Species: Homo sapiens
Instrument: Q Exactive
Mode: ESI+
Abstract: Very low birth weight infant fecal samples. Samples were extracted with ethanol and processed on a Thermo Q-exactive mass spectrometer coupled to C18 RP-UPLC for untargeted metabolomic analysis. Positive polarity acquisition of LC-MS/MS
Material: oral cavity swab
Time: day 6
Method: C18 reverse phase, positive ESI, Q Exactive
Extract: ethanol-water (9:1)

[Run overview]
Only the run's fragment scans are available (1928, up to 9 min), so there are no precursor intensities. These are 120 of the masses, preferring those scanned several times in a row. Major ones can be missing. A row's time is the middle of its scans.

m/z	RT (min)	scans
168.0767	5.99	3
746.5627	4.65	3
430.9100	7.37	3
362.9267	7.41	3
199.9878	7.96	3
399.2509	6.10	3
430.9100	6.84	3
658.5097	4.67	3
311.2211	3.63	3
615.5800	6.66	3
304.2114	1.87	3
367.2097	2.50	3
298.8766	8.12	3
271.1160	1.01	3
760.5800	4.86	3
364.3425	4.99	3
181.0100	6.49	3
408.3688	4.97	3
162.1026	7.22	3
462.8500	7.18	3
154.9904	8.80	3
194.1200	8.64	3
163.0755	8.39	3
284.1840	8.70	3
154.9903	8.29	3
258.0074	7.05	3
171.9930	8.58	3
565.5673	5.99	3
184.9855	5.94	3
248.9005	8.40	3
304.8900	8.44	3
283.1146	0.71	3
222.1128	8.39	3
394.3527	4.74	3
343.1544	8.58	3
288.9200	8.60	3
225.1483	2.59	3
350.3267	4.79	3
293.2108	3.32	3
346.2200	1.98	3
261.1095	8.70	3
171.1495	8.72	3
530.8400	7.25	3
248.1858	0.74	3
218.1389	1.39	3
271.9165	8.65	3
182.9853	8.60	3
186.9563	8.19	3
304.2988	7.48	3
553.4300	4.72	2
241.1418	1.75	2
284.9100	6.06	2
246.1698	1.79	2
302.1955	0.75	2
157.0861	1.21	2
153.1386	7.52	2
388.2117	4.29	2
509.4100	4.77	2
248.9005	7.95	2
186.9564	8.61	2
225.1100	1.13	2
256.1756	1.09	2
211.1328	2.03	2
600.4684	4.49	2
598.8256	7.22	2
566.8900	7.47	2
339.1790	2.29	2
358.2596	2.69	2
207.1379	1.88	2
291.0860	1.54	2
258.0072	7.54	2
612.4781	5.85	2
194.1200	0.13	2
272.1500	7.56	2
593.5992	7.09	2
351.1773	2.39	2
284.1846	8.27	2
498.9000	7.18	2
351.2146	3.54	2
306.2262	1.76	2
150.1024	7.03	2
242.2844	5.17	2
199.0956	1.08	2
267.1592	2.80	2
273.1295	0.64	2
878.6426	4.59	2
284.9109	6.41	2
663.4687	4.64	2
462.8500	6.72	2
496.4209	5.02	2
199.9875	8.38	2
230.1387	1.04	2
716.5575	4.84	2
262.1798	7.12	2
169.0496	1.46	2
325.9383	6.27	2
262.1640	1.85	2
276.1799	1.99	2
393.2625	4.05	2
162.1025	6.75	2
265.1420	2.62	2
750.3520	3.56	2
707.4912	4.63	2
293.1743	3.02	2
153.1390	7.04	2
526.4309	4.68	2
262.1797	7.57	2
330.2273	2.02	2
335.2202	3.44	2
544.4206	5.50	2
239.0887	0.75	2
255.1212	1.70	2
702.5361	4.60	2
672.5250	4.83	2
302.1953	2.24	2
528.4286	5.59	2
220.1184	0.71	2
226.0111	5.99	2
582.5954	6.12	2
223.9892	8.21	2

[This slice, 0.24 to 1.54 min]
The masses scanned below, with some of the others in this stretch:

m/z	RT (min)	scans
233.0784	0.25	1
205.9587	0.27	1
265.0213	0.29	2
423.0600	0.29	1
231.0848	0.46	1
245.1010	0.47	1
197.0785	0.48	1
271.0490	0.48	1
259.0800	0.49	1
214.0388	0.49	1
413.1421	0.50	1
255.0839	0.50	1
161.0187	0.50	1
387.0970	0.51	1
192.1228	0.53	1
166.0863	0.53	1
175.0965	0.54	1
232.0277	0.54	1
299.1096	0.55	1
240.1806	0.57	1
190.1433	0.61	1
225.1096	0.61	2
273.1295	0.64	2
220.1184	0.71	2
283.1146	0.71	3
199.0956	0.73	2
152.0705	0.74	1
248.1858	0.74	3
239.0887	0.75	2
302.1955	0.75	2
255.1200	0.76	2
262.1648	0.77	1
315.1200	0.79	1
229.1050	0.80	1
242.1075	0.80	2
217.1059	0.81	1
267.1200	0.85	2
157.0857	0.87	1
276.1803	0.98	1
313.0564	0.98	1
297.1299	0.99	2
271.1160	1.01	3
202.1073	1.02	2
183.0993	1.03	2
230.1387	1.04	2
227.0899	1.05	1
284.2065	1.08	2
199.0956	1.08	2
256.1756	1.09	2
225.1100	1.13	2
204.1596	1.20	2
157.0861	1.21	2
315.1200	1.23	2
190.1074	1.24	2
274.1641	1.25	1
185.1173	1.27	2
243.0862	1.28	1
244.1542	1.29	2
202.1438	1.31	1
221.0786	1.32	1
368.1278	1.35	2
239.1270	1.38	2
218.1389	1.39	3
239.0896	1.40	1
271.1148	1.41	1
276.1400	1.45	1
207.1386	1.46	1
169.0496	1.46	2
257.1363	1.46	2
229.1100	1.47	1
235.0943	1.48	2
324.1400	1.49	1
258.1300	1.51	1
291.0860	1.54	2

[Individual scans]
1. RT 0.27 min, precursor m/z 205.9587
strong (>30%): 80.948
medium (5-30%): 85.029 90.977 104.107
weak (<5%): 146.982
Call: No confident match or formula.

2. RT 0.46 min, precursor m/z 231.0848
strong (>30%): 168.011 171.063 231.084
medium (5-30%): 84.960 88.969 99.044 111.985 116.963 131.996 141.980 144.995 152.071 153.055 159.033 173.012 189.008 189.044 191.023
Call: Precursor loses C2H4O2 to 171.063. Composition C8H16NaO6+; not identified further. This scan alone may not settle the call.

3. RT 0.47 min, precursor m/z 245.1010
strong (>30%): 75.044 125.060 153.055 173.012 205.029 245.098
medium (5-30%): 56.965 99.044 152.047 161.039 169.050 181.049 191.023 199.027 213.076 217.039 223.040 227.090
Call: Precursor loses H2O to 227.090, CH4O to 213.076, C6H10O4 to 99.044. By mass alone: 153.055 C8H9O3+, 125.060 C7H9O2+, 99.044 C5H7O2+, 75.044 C3H7O2+.

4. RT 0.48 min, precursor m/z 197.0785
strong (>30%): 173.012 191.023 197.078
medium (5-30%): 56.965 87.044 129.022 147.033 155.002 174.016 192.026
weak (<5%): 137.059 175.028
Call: Ion formula probably C8H14NaO4+. This scan alone may not settle the call. Some main peaks are unassigned, so the spectrum may be mixed.

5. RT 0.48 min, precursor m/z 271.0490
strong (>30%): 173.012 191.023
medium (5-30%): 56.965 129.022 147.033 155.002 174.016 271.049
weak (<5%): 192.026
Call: Reads as metal adduct ion. (p = 0.67)

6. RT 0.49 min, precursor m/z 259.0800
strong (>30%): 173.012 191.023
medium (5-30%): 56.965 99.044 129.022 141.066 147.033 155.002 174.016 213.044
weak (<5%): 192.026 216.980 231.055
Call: By mass alone: 141.066 C6H9N2O2+, 99.044 C5H7O2+.

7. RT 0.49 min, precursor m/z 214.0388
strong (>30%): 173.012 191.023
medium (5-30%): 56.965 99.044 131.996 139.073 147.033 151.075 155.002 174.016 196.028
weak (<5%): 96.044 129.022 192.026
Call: Reads as metal adduct ion. (p = 0.65)

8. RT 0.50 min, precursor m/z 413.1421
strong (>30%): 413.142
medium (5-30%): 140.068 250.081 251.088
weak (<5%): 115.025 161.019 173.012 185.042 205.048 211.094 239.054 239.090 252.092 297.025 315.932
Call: Precursor loses C6H10O5 to 251.088. Ion C17H26NaO10+, likely [M+Na]+ of C17H26O10; structure open. (p = 0.82).
Candidates for C17H26O10 [M+Na]+, with the chance of each: 0.25 COc1cc(CC(O)CO)cc(OC)c1OC1OC(CO)C(O)C(O)C1O; 0.75 other

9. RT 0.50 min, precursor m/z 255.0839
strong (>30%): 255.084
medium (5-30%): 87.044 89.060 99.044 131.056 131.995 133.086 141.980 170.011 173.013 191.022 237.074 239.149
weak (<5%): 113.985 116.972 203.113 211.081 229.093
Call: Precursor loses H2O to 237.074. Assigned product ions: 237.074 C10H14NaO5+, 133.086 C6H13O3+, 99.044 C5H7O2+, 89.060 C4H9O2+, 87.044 C4H7O2+. Ion C10H16NaO6+, likely [M+Na]+ of C10H16O6; structure open.

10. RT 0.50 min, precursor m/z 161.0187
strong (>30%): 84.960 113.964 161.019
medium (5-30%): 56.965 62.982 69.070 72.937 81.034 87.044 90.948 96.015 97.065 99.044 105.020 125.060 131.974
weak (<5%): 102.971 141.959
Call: Unknown.

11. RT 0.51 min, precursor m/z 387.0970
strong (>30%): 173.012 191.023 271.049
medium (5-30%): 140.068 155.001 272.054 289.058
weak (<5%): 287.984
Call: Reads as metal adduct ion. (p = 0.70)

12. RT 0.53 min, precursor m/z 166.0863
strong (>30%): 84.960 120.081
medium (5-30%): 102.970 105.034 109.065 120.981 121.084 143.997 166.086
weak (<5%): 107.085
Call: Precursor loses CH2O2 to 120.081. Assigned ions: 120.081 C8H10N+, 105.034 C7H5O+. Likely Phenylalanine, NC(Cc1ccccc1)C(=O)O (C9H11NO2, [M+H]+). (p = 0.81).
Candidates for C9H11NO2 [M+H]+, with the chance of each: 0.81 Phenylalanine, NC(Cc1ccccc1)C(=O)O; 0.19 other

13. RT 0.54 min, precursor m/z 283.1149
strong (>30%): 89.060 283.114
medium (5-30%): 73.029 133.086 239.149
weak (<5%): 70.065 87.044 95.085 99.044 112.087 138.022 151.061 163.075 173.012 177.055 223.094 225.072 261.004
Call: Precursor loses C2H4O2 to 223.094. Fragments: 223.094 C10H16NaO4+, 151.061 C5H11O5+, 133.086 C6H13O3+, 89.060 C4H9O2+, 87.044 C4H7O2+, 73.029 C3H5O2+. Ion formula probably C12H20NaO6+. (p = 0.52)

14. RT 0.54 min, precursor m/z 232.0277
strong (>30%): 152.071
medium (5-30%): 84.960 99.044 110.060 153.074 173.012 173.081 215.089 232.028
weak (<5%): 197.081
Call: Precursor loses SO3 to 152.071. Likely Paracetamol sulfate, CC(=O)Nc1ccc(OS(=O)(=O)O)cc1 (C8H9NO5S, [M+H]+). (p = 0.74). Likely class: Organic sulfuric acids and derivatives. This scan alone may not settle the call.
Candidates for C8H9NO5S [M+H]+, with the chance of each: 0.74 Paracetamol sulfate, CC(=O)Nc1ccc(OS(=O)(=O)O)cc1; 0.26 other

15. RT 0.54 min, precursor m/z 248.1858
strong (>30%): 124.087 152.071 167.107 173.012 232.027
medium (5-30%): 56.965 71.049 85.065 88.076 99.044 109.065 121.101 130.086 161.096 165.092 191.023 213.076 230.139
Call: Composition C12H26NO4+; not identified further. This scan alone may not settle the call. Some main peaks are unassigned, so the spectrum may be mixed.

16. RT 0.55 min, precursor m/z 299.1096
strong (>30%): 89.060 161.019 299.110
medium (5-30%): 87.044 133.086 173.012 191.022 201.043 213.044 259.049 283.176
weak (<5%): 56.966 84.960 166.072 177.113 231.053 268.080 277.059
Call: Likely calcium adduct ion: CaC12H23N2O2S+. (p = 0.50)

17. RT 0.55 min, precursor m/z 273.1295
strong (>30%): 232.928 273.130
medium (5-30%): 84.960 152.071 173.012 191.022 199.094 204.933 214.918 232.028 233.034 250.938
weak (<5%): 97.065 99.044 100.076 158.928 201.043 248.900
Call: Ion formula probably C11H22NaO6+. This scan alone may not settle the call. Some main peaks are unassigned, so the spectrum may be mixed.

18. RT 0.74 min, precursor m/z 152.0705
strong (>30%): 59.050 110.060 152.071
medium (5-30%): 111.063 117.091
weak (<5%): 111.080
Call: Assigned ions: 110.060 C6H8NO+, 59.050 C3H7O+. Composition C8H10NO2+; not identified further. (p = 1.00)

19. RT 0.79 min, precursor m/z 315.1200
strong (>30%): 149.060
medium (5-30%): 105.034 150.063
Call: Ion formula probably C16H20NaO5+. May be an in-source fragment. (p = 0.74)

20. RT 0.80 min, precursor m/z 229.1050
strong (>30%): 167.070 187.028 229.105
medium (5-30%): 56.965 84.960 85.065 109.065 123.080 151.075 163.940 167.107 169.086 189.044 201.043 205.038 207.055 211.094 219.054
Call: Precursor loses H2O to 211.094. Composition C9H18NaO5+; not identified further. This scan alone may not settle the call.

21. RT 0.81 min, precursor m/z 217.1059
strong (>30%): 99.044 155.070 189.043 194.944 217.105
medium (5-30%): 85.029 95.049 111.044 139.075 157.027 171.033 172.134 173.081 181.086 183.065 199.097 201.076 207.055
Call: Ion formula probably C9H14N4NaO+. This scan alone may not settle the call.

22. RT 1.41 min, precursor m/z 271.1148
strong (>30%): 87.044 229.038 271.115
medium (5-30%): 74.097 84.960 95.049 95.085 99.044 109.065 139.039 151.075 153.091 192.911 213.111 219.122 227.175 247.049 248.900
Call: Composition C11H20NaO6+; not identified further. This ion alone may not settle the call. (p = 0.91)

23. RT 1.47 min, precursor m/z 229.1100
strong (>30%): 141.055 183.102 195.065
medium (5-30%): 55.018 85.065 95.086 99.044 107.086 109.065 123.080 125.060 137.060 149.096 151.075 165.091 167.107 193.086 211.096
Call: By mass alone: 149.096 C10H13O+, 107.086 C8H11+, 95.086 C7H11+, 85.065 C5H9O+, 55.018 C3H3O+.

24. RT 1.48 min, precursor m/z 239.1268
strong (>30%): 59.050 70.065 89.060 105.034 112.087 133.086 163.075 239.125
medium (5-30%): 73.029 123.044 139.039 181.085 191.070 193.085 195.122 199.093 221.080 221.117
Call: Precursor loses H2O to 221.117. By mass alone: 133.086 C6H13O3+, 112.087 C5H10N3+, 89.060 C4H9O2+, 70.065 C4H8N+, 59.050 C3H7O+. Commonly read as 133.086 (polyethylene glycol unit), 89.060 (polyethylene glycol unit), 70.065 (proline immonium), though other structures fit.

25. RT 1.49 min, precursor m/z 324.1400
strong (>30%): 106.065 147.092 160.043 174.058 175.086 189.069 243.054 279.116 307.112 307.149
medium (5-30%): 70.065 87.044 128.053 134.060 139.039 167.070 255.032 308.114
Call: By mass alone: 106.065 C7H8N+, 87.044 C4H7O2+, 70.065 C4H8N+. Commonly read as 70.065 (proline immonium), though other structures fit.

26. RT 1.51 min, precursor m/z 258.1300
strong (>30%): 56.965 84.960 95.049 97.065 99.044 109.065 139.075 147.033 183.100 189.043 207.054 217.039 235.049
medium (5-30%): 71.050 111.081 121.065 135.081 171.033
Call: By mass alone: 71.050 C4H7O+.

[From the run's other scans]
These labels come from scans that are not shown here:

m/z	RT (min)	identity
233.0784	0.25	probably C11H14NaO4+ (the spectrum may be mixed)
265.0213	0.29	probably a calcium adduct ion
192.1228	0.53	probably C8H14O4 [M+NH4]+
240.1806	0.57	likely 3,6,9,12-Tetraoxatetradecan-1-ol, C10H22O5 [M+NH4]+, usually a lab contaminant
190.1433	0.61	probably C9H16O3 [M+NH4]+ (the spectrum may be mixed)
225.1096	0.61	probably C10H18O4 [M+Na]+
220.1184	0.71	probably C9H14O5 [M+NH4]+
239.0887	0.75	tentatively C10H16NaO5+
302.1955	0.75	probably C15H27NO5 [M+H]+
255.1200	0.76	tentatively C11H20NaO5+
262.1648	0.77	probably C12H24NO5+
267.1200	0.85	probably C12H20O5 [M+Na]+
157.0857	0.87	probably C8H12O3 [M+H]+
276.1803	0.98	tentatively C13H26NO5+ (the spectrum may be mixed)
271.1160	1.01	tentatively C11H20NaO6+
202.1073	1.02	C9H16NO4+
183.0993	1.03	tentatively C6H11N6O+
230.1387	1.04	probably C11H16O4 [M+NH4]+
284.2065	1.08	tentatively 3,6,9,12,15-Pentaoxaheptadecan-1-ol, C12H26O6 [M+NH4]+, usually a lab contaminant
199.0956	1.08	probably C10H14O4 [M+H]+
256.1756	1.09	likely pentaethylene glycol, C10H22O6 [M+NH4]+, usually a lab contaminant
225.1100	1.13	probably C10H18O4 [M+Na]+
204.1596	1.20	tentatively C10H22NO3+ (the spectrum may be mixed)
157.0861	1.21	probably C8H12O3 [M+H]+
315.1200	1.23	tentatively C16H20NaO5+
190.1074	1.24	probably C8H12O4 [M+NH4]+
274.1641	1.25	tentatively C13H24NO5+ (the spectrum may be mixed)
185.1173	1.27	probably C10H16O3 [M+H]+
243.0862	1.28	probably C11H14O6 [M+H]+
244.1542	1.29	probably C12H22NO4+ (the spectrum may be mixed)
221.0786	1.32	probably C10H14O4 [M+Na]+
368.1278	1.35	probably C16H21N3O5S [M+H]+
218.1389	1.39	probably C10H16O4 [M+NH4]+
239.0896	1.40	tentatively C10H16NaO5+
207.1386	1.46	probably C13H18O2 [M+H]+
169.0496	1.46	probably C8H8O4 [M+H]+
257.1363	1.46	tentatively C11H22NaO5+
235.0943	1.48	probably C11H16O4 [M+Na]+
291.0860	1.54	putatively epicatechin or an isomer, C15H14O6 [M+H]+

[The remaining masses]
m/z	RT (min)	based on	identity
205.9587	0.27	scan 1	unknown
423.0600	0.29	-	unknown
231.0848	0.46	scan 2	probably C8H16NaO6+
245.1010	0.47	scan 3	unknown
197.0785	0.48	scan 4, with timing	probably [M+Na]+ of the molecule that gives 192.1228 (C8H14O4)
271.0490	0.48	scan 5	probably a metal adduct ion
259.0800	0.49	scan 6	unknown
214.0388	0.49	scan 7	probably a metal adduct ion
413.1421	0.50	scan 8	probably C17H26O10 [M+Na]+
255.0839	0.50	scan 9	probably C10H16O6 [M+Na]+
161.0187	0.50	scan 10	unknown
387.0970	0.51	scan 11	probably a metal adduct ion
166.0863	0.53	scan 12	likely Phenylalanine, C9H11NO2 [M+H]+
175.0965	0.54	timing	probably [M+H]+ of the molecule that gives 192.1228 (C8H14O4)
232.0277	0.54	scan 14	likely Paracetamol sulfate, C8H9NO5S [M+H]+
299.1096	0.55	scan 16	probably a calcium adduct ion
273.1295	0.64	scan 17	tentatively C11H22NaO6+ (the spectrum may be mixed)
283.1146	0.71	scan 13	tentatively C12H20NaO6+
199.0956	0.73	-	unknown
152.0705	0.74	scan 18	C8H10NO2+
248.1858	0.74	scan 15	probably C12H26NO4+ (the spectrum may be mixed)
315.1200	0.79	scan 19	tentatively C16H20NaO5+
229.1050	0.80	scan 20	probably C9H18NaO5+
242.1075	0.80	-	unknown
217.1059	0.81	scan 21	tentatively C9H14N4NaO+
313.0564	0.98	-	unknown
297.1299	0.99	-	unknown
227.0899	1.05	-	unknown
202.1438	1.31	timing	probably [M+NH4]+ of the molecule that gives 185.1173 (C10H16O3)
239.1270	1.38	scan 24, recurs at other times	unknown (perhaps background, or a peak's tail)
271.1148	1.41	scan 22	probably C11H20NaO6+
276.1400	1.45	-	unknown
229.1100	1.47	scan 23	unknown
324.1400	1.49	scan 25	unknown
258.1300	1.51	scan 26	unknown

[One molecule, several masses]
- At 0.53 min, 3 masses probably come from one molecule, C8H14O4: 192.1228 [M+NH4]+, 175.0965 [M+H]+ and 197.0785 [M+Na]+.
- At 1.27 min, 2 masses probably come from one molecule, C10H16O3: 185.1173 [M+H]+ and 202.1438 [M+NH4]+.